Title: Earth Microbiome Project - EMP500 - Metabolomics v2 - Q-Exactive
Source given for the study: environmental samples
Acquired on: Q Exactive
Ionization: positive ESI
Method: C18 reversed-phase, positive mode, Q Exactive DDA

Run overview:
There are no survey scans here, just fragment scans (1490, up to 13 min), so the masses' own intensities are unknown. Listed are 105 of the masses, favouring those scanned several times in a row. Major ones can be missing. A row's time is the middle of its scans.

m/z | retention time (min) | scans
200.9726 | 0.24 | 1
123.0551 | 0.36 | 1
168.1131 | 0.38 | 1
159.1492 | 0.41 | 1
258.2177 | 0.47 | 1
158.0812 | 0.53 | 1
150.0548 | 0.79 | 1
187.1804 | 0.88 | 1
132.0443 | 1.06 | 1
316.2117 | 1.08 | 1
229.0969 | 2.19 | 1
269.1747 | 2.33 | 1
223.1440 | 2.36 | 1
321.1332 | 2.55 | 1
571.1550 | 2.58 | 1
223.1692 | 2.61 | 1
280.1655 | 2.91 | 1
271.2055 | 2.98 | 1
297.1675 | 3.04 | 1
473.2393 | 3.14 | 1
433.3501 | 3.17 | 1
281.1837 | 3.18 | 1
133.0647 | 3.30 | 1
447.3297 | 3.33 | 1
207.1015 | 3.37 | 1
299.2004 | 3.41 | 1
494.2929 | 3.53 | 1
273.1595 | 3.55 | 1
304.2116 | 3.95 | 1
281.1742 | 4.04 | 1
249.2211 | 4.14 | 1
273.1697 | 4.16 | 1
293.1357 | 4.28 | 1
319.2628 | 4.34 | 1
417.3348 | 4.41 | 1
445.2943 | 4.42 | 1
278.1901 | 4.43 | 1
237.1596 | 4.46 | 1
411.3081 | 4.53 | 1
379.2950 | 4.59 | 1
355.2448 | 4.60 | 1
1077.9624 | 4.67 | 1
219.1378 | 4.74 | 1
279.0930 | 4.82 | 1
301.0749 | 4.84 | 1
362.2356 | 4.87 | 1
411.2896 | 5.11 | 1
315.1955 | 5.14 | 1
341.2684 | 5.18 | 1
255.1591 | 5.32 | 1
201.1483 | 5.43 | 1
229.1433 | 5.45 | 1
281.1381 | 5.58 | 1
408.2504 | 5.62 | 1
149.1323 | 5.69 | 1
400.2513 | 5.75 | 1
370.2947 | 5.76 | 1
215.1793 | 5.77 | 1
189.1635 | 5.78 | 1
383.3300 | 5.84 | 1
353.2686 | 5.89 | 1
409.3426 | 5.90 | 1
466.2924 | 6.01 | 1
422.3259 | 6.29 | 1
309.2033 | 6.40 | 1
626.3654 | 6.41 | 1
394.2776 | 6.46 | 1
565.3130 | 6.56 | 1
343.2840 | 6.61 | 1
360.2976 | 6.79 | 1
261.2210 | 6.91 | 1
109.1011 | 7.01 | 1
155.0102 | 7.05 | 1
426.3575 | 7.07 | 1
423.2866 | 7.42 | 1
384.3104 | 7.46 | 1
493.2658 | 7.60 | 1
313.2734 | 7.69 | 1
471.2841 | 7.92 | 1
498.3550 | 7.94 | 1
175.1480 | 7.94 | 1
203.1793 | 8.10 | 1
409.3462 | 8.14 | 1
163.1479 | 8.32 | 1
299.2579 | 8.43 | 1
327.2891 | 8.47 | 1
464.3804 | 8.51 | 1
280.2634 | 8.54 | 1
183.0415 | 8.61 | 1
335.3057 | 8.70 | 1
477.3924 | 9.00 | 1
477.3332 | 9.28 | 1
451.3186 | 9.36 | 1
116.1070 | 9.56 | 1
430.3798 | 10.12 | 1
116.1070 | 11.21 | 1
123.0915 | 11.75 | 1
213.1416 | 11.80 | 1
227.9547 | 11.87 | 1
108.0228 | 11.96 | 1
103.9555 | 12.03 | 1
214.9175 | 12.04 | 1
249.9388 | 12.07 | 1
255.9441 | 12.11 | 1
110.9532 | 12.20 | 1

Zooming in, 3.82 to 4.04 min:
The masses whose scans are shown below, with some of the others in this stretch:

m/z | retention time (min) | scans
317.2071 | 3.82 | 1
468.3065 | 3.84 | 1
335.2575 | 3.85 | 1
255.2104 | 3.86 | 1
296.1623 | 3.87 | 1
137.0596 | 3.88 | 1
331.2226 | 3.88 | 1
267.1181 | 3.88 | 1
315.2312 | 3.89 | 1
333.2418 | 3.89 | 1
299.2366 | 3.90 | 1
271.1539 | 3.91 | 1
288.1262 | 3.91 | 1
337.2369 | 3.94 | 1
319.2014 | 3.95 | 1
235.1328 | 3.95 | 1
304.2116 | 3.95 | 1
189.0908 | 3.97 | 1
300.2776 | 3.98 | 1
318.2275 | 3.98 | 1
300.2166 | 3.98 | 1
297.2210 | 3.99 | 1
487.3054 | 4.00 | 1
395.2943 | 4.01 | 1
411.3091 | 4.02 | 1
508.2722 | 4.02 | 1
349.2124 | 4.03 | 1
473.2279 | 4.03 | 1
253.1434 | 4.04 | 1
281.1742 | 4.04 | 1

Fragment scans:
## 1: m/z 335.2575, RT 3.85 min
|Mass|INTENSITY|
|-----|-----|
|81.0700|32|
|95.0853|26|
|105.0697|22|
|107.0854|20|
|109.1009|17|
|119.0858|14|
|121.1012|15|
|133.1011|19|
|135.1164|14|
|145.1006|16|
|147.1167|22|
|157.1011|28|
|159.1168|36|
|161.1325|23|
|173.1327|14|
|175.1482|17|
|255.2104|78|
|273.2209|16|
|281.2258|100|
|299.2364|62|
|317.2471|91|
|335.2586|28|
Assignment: [M+H]+ of C21H34O3; a weak lead is 11-Keto-pregnanediol, CC(O)C1CCC2C3CCC4CC(O)CCC4(C)C3C(=O)CC12C or something close to it. (p = 0.63).
Assigned peaks:
- m/z 335.2586 precursor
- m/z 317.2471 C21H33O2+ (H2O lost)
- m/z 299.2364 C21H31O+ (2 H2O lost)
- m/z 281.2258 C21H29+ (3 H2O lost)
- m/z 273.2209 C19H29O+ (C2H6O2 lost)
- m/z 255.2104 C19H27+
- m/z 175.1482 C13H19+
- m/z 173.1327 C13H17+
- m/z 161.1325 C12H17+
- m/z 159.1168 C12H15+
- m/z 157.1011 C12H13+
- m/z 147.1167 C11H15+
- m/z 145.1006 C11H13+
- m/z 135.1164 C10H15+
- m/z 133.1011 C10H13+
- m/z 119.0858 C9H11+
- m/z 109.1009 C8H13+
- m/z 107.0854 C8H11+
- m/z 105.0697 C8H9+
- m/z 95.0853 C7H11+
- m/z 81.0700 C6H9+

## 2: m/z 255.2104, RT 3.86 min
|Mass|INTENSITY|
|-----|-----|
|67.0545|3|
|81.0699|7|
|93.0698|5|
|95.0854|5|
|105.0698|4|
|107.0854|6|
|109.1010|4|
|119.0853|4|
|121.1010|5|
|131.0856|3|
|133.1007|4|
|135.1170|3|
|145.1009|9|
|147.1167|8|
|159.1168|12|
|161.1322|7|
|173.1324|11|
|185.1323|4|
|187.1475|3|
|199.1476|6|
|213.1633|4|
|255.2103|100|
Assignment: Composition C19H27+; not identified further. (p = 1.00).
Assigned peaks:
- m/z 255.2103 precursor
- m/z 213.1633 C16H21+ (C3H6 lost)
- m/z 199.1476 C15H19+ (C4H8 lost)
- m/z 187.1475 C14H19+ (C5H8 lost)
- m/z 185.1323 C14H17+ (C5H10 lost)
- m/z 173.1324 C13H17+ (C6H10 lost)
- m/z 161.1322 C12H17+ (C7H10 lost)
- m/z 159.1168 C12H15+ (C7H12 lost)
- m/z 147.1167 C11H15+
- m/z 145.1009 C11H13+
- m/z 135.1170 C10H15+
- m/z 133.1007 C10H13+
- m/z 131.0856 C10H11+
- m/z 119.0853 C9H11+
- m/z 109.1010 C8H13+
- m/z 107.0854 C8H11+
- m/z 105.0698 C8H9+
- m/z 95.0854 C7H11+
- m/z 93.0698 C7H9+
- m/z 81.0699 C6H9+
- m/z 67.0545 C5H7+

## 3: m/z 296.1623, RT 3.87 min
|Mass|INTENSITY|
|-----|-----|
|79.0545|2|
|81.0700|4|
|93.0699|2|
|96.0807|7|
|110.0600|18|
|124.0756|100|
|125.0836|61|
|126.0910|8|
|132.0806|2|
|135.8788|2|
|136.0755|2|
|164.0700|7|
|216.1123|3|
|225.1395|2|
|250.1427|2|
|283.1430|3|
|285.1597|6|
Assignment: Best ion formula, uncertain: C14H27KNO3+. Another ion of the same compound would help confirm this. (p = 0.52).
Assigned peaks:
- m/z 126.0910 C7H12NO+
- m/z 124.0756 C7H10NO+
- m/z 110.0600 C6H8NO+
- m/z 96.0807 C6H10N+
- m/z 81.0700 C6H9+

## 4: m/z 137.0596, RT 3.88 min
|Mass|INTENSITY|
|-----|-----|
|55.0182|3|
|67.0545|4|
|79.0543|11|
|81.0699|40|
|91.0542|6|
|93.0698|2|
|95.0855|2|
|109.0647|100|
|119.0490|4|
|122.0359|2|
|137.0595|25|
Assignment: Composition C8H9O2+; not identified further. (p = 1.00).
Assigned peaks:
- m/z 137.0595 precursor
- m/z 109.0647 C7H9O+ (CO lost)
- m/z 91.0542 C7H7+ (CH2O2 lost)
- m/z 81.0699 C6H9+ (C2O2 lost)
- m/z 79.0543 C6H7+ (C2H2O2 lost)
- m/z 67.0545 C5H7+ (C3H2O2 lost)

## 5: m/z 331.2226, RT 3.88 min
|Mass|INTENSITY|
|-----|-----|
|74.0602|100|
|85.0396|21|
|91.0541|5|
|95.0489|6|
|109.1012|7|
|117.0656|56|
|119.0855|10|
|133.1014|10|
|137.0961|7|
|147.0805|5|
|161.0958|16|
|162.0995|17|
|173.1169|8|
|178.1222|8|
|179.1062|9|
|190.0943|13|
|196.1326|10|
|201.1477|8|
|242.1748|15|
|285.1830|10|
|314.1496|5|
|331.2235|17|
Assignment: Best ion formula, uncertain: C16H31N2O5+. Another ion of the same compound would help confirm this. (p = 0.87).
Assigned peaks:
- m/z 331.2235 precursor
- m/z 242.1748 C13H24NO3+ (C3H7NO2 lost)
- m/z 201.1477 C11H21O3+
- m/z 196.1326 C11H18NO2+
- m/z 179.1062 C11H15O2+
- m/z 178.1222 C11H16NO+
- m/z 173.1169 C9H17O3+
- m/z 161.0958 C11H13O+
- m/z 147.0805 C10H11O+
- m/z 137.0961 C9H13O+
- m/z 133.1014 C10H13+
- m/z 119.0855 C9H11+
- m/z 117.0656 C4H9N2O2+
- m/z 109.1012 C8H13+
- m/z 95.0489 C6H7O+
- m/z 91.0541 C7H7+
- m/z 85.0396 C3H5N2O+
- m/z 74.0602 C3H8NO+

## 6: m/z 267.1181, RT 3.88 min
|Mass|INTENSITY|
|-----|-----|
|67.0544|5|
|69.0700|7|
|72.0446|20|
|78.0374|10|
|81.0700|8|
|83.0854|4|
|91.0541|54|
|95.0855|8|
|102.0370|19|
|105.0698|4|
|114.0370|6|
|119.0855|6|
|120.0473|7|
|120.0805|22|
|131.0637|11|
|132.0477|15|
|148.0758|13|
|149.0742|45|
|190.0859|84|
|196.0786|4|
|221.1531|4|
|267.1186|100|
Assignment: Small ions: 119.0855 C9H11+, 95.0855 C7H11+, 81.0700 C6H9+, 72.0446 C3H6NO+, 69.0700 C5H9+, 67.0544 C5H7+.

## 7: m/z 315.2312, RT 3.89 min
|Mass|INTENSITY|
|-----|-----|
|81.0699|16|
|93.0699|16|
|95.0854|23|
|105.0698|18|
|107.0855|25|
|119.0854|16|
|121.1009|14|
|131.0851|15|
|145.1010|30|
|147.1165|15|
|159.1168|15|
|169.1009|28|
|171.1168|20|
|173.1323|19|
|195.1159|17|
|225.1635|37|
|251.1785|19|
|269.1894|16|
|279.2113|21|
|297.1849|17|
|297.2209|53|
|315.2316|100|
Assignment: Composition C21H31O2+; not identified further. (p = 1.00).
Assigned peaks:
- m/z 315.2316 precursor
- m/z 297.2209 C21H29O+ (H2O lost)
- m/z 279.2113 C21H27+ (2 H2O lost)
- m/z 269.1894 C19H25O+ (C2H6O lost)
- m/z 251.1785 C19H23+
- m/z 225.1635 C17H21+ (C4H10O2 lost)
- m/z 173.1323 C13H17+
- m/z 171.1168 C13H15+
- m/z 169.1009 C13H13+
- m/z 159.1168 C12H15+
- m/z 147.1165 C11H15+
- m/z 145.1010 C11H13+
- m/z 131.0851 C10H11+
- m/z 119.0854 C9H11+
- m/z 107.0855 C8H11+
- m/z 105.0698 C8H9+
- m/z 95.0854 C7H11+
- m/z 93.0699 C7H9+
- m/z 81.0699 C6H9+

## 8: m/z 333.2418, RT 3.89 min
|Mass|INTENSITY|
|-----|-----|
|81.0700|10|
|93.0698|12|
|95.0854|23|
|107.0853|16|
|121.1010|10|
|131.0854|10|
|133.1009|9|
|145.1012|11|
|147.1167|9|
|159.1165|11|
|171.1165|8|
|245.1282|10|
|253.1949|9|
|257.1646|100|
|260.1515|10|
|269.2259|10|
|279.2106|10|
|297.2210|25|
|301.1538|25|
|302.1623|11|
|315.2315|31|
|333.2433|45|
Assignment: C21H33O3+; most likely C21H32O3 as [M+H]+. No structure assigned. (p = 0.76).
Structure candidates for C21H32O3 [M+H]+, most likely first:
- Alfaxalone, CC(=O)C1CCC2C3CCC4CC(O)CCC4(C)C3C(=O)CC12C (0.27)
- 5beta-dihydrodeoxycorticosterone, CC12CCC(=O)CC1CCC1C2CCC2(C)C(C(=O)CO)CCC12 (0.09)
- C#CC1(O)CCC2C3CCC4CC(O)C(O)CC4(C)C3CCC21C (0.08)
- C#CC1(O)CCC2C3C(O)CC4CC(O)CCC4(C)C3CCC21C (0.04)
- C#CC1(O)CCC2C3CC(O)C4CC(O)CCC4(C)C3CCC21C (in silico) (0.03)
- none of these (0.49)
Assigned peaks:
- m/z 333.2433 precursor
- m/z 315.2315 C21H31O2+ (H2O lost)
- m/z 297.2210 C21H29O+ (2 H2O lost)
- m/z 279.2106 C21H27+ (3 H2O lost)
- m/z 269.2259 C20H29+ (CH2O2 + H2O lost)
- m/z 253.1949 C19H25+
- m/z 171.1165 C13H15+
- m/z 159.1165 C12H15+
- m/z 147.1167 C11H15+
- m/z 145.1012 C11H13+
- m/z 133.1009 C10H13+
- m/z 131.0854 C10H11+
- m/z 107.0853 C8H11+
- m/z 95.0854 C7H11+
- m/z 93.0698 C7H9+
- m/z 81.0700 C6H9+

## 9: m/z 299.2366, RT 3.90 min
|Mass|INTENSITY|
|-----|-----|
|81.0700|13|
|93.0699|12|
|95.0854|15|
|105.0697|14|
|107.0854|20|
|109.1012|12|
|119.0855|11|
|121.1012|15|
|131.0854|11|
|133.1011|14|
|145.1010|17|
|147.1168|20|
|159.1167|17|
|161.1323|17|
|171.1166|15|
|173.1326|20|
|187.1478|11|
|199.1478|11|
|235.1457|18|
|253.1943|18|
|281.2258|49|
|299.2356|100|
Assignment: Comes out with scan 1, and the two masses fit one molecule, C21H34O3, as [M+H]+ there and [M+H-2H2O]+ here. So this ion is probably C21H31O+.
Assigned peaks:
- m/z 299.2356 precursor
- m/z 281.2258 C21H29+ (H2O lost)
- m/z 253.1943 C19H25+ (C2H6O lost)
- m/z 199.1478 C15H19+
- m/z 187.1478 C14H19+
- m/z 173.1326 C13H17+
- m/z 171.1166 C13H15+
- m/z 161.1323 C12H17+
- m/z 159.1167 C12H15+
- m/z 147.1168 C11H15+
- m/z 145.1010 C11H13+
- m/z 133.1011 C10H13+
- m/z 131.0854 C10H11+
- m/z 119.0855 C9H11+
- m/z 109.1012 C8H13+
- m/z 107.0854 C8H11+
- m/z 105.0697 C8H9+
- m/z 95.0854 C7H11+
- m/z 93.0699 C7H9+
- m/z 81.0700 C6H9+

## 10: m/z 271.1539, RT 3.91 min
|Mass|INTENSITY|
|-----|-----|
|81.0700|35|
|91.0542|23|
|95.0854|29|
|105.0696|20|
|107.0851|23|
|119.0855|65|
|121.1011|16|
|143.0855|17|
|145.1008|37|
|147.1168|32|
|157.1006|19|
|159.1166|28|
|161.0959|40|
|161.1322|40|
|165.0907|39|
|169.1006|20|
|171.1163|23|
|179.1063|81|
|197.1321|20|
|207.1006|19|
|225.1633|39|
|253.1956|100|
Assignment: Small ions: 161.1322 C12H17+, 147.1168 C11H15+, 119.0855 C9H11+, 107.0851 C8H11+, 105.0696 C8H9+, 95.0854 C7H11+, 91.0542 C7H7+, 81.0700 C6H9+.

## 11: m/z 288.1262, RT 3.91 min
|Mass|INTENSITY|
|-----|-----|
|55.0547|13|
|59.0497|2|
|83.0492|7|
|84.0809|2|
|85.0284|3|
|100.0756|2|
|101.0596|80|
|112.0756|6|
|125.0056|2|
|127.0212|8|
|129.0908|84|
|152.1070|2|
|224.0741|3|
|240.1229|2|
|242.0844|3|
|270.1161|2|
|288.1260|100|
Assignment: Formula C13H21NO4S ([M+H]+), rings plus double bonds: 4. No structure assigned.
Assigned peaks:
- m/z 288.1260 precursor
- m/z 242.0844 C11H16NO3S+ (C2H6O lost)
- m/z 129.0908 C7H13O2+
- m/z 127.0212 C6H7OS+
- m/z 112.0756 C6H10NO+
- m/z 101.0596 C5H9O2+
- m/z 83.0492 C5H7O+
- m/z 55.0547 C4H7+

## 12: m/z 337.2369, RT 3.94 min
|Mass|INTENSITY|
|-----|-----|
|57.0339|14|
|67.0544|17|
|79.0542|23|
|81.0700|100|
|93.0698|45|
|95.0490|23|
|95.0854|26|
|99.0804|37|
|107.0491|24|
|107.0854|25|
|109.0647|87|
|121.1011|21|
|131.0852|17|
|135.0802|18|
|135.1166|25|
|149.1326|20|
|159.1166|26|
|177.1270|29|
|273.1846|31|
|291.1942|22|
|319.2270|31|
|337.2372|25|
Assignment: Composition C20H33O4+; not identified further. (p = 1.00).
Assigned peaks:
- m/z 337.2372 precursor
- m/z 319.2270 C20H31O3+ (H2O lost)
- m/z 273.1846 C18H25O2+
- m/z 177.1270 C12H17O+
- m/z 159.1166 C12H15+
- m/z 149.1326 C11H17+
- m/z 135.1166 C10H15+
- m/z 135.0802 C9H11O+
- m/z 131.0852 C10H11+
- m/z 109.0647 C7H9O+
- m/z 107.0854 C8H11+
- m/z 107.0491 C7H7O+
- m/z 99.0804 C6H11O+
- m/z 95.0854 C7H11+
- m/z 95.0490 C6H7O+
- m/z 93.0698 C7H9+
- m/z 81.0700 C6H9+
- m/z 79.0542 C6H7+
- m/z 67.0544 C5H7+
- m/z 57.0339 C3H5O+

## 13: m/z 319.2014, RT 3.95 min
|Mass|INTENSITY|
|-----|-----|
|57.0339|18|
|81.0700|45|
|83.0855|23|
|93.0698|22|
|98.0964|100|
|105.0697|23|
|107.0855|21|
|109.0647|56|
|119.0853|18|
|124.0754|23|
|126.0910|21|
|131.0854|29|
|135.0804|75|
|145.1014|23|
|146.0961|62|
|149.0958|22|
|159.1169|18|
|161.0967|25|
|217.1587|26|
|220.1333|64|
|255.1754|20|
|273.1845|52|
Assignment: Best ion formula, uncertain: C18H27N2O3+. (p = 0.66).
Assigned peaks:
- m/z 220.1333 C13H18NO2+ (C5H9NO lost)
- m/z 217.1587 C15H21O+
- m/z 161.0967 C11H13O+
- m/z 159.1169 C12H15+
- m/z 149.0958 C10H13O+
- m/z 146.0961 C10H12N+
- m/z 145.1014 C11H13+
- m/z 135.0804 C9H11O+
- m/z 131.0854 C10H11+
- m/z 126.0910 C7H12NO+
- m/z 124.0754 C7H10NO+
- m/z 119.0853 C9H11+
- m/z 109.0647 C7H9O+
- m/z 107.0855 C8H11+
- m/z 105.0697 C8H9+
- m/z 98.0964 C6H12N+
- m/z 93.0698 C7H9+
- m/z 83.0855 C6H11+
- m/z 81.0700 C6H9+
- m/z 57.0339 C3H5O+

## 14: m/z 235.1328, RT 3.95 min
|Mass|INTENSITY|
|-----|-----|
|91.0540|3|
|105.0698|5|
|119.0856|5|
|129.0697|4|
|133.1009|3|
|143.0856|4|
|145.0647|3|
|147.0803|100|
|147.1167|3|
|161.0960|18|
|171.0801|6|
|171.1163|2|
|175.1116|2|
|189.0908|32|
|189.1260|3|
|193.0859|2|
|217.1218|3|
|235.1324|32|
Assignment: Composition C14H19O3+; not identified further. (p = 1.00).
Assigned peaks:
- m/z 235.1324 precursor
- m/z 189.0908 C12H13O2+ (C2H6O lost)
- m/z 171.0801 C12H11O+
- m/z 161.0960 C11H13O+ (C3H6O2 lost)
- m/z 147.0803 C10H11O+ (C4H8O2 lost)
- m/z 143.0856 C11H11+ (C3H8O3 lost)
- m/z 119.0856 C9H11+
- m/z 105.0698 C8H9+

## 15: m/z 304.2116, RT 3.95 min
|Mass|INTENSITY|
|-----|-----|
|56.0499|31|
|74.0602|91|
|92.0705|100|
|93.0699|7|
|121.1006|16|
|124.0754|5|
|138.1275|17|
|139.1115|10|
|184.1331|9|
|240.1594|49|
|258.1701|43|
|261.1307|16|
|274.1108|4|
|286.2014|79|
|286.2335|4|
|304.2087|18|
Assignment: C15H30NO5+; most likely C15H29NO5 as [M+H]+. No structure assigned. (p = 1.00). Class: Fatty Acyls.
Assigned peaks:
- m/z 304.2087 precursor
- m/z 286.2014 C15H28NO4+ (H2O lost)
- m/z 258.1701 C13H24NO4+ (C2H6O lost)
- m/z 240.1594 C13H22NO3+
- m/z 184.1331 C10H18NO2+
- m/z 139.1115 C9H15O+
- m/z 138.1275 C9H16N+
- m/z 124.0754 C7H10NO+
- m/z 93.0699 C7H9+
- m/z 92.0705 C3H10NO2+
- m/z 74.0602 C3H8NO+
- m/z 56.0499 C3H6N+

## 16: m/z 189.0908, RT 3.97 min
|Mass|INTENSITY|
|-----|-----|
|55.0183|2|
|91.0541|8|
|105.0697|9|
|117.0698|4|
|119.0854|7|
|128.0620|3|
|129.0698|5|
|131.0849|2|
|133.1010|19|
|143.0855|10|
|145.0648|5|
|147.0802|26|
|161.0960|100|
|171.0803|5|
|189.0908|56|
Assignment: Composition C12H13O2+; not identified further. (p = 1.00).
Assigned peaks:
- m/z 189.0908 precursor
- m/z 171.0803 C12H11O+ (H2O lost)
- m/z 161.0960 C11H13O+ (CO lost)
- m/z 147.0802 C10H11O+ (C2H2O lost)
- m/z 145.0648 C10H9O+ (C2H4O lost)
- m/z 143.0855 C11H11+ (CH2O2 lost)
- m/z 133.1010 C10H13+ (C2O2 lost)
- m/z 129.0698 C10H9+ (C2H4O2 lost)
- m/z 119.0854 C9H11+ (C3H2O2 lost)
- m/z 105.0697 C8H9+ (C4H4O2 lost)
- m/z 91.0541 C7H7+ (C5H6O2 lost)

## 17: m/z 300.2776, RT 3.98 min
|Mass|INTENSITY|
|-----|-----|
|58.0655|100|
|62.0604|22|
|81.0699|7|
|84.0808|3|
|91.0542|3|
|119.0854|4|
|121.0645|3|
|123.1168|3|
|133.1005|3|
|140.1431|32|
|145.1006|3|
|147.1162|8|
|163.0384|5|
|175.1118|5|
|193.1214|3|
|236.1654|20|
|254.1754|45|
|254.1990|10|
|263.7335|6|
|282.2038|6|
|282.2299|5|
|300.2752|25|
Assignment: Small ions: 81.0699 C6H9+, 62.0604 C2H8NO+, 58.0655 C3H8N+.

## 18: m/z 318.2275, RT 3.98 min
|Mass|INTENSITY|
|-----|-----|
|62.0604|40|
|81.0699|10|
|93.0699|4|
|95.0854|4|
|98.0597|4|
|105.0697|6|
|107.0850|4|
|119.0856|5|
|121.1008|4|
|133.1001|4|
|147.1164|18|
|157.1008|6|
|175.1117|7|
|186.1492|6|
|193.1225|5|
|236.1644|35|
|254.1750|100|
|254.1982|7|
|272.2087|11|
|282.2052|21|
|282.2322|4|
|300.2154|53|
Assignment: Best ion formula, uncertain: C16H32NO5+. (p = 0.89).
Assigned peaks:
- m/z 254.1750 C14H24NO3+
- m/z 236.1644 C14H22NO2+
- m/z 186.1492 C10H20NO2+
- m/z 157.1008 C12H13+
- m/z 147.1164 C11H15+
- m/z 119.0856 C9H11+
- m/z 105.0697 C8H9+
- m/z 81.0699 C6H9+
- m/z 62.0604 C2H8NO+

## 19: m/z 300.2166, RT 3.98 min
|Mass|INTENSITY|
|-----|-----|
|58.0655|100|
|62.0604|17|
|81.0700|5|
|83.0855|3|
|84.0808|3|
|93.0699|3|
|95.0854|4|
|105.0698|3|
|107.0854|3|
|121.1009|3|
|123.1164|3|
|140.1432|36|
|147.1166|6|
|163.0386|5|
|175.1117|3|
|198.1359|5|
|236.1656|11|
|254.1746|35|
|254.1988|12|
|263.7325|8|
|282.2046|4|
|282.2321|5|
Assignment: Composition C16H30NO4+; not identified further. (p = 0.93).
Assigned peaks:
- m/z 254.1746 C14H24NO3+ (C2H6O lost)
- m/z 147.1166 C11H15+
- m/z 140.1432 C9H18N+
- m/z 95.0854 C7H11+
- m/z 81.0700 C6H9+
- m/z 62.0604 C2H8NO+
- m/z 58.0655 C3H8N+

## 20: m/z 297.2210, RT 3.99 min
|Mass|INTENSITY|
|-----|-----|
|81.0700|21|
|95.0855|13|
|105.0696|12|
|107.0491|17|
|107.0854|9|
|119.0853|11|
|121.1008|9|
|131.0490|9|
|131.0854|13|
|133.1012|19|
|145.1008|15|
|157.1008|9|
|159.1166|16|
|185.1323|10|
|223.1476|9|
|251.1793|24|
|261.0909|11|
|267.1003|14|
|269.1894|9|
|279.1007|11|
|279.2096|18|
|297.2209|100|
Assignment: Best ion formula, uncertain: C21H29O+. (p = 0.77).
Assigned peaks:
- m/z 297.2209 precursor
- m/z 279.2096 C21H27+ (H2O lost)
- m/z 269.1894 C19H25O+ (C2H4 lost)
- m/z 251.1793 C19H23+ (C2H6O lost)
- m/z 223.1476 C17H19+ (C4H10O lost)
- m/z 185.1323 C14H17+
- m/z 159.1166 C12H15+
- m/z 157.1008 C12H13+
- m/z 145.1008 C11H13+
- m/z 133.1012 C10H13+
- m/z 131.0854 C10H11+
- m/z 131.0490 C9H7O+
- m/z 119.0853 C9H11+
- m/z 107.0854 C8H11+
- m/z 107.0491 C7H7O+
- m/z 105.0696 C8H9+
- m/z 95.0855 C7H11+
- m/z 81.0700 C6H9+

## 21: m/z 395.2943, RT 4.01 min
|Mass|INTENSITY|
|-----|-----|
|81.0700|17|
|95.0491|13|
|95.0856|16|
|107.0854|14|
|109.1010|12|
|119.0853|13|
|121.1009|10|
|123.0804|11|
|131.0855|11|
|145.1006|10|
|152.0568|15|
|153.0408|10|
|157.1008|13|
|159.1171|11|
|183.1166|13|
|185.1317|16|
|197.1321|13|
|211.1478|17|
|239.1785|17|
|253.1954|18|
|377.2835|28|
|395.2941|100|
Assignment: Mass differences fit H2O to 377.2835. Small ions: 159.1171 C12H15+, 157.1008 C12H13+, 145.1006 C11H13+, 131.0855 C10H11+, 123.0804 C8H11O+, 119.0853 C9H11+, 109.1010 C8H13+, 107.0854 C8H11+, 95.0856 C7H11+, 95.0491 C6H7O+, 81.0700 C6H9+.

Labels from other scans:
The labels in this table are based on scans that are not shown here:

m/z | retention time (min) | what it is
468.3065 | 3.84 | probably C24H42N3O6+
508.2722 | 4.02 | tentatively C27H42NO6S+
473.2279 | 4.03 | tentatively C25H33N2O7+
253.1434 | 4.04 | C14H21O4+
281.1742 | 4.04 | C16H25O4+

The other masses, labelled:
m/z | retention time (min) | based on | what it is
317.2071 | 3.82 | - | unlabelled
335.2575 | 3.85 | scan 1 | tentatively 11-Keto-pregnanediol or an isomer, C21H34O3 [M+H]+
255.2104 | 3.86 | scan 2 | C19H27+
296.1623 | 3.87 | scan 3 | tentatively C14H27KNO3+
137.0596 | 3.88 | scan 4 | C8H9O2+
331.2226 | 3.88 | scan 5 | tentatively C16H31N2O5+
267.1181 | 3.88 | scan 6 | unlabelled
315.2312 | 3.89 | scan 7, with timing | probably [M+H-H2O]+ of the molecule that gives 333.2418 (C21H32O3)
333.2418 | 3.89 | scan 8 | probably C21H32O3 [M+H]+
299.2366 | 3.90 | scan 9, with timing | probably [M+H-2H2O]+ of the molecule that gives 335.2575 (tentatively 11-Keto-pregnanediol or an isomer)
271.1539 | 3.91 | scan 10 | unlabelled
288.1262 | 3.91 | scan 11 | probably C13H21NO4S [M+H]+
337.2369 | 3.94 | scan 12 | C20H33O4+
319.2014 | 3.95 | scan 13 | tentatively C18H27N2O3+
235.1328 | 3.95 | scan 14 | C14H19O3+
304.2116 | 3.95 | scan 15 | probably C15H29NO5 [M+H]+
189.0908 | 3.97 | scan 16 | C12H13O2+
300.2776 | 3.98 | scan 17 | unlabelled
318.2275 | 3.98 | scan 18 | tentatively C16H32NO5+
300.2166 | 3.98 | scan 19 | C16H30NO4+
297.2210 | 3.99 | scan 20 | tentatively C21H29O+
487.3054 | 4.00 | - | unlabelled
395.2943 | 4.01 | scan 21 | unlabelled
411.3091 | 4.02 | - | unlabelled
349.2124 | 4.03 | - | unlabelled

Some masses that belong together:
- At 3.85 min, 2 masses probably come from one molecule, tentatively 11-Keto-pregnanediol or an isomer (C21H34O3): 335.2575 [M+H]+ and 299.2366 [M+H-2H2O]+.
- At 3.89 min, 2 masses probably come from one molecule, C21H32O3: 333.2418 [M+H]+ and 315.2312 [M+H-H2O]+.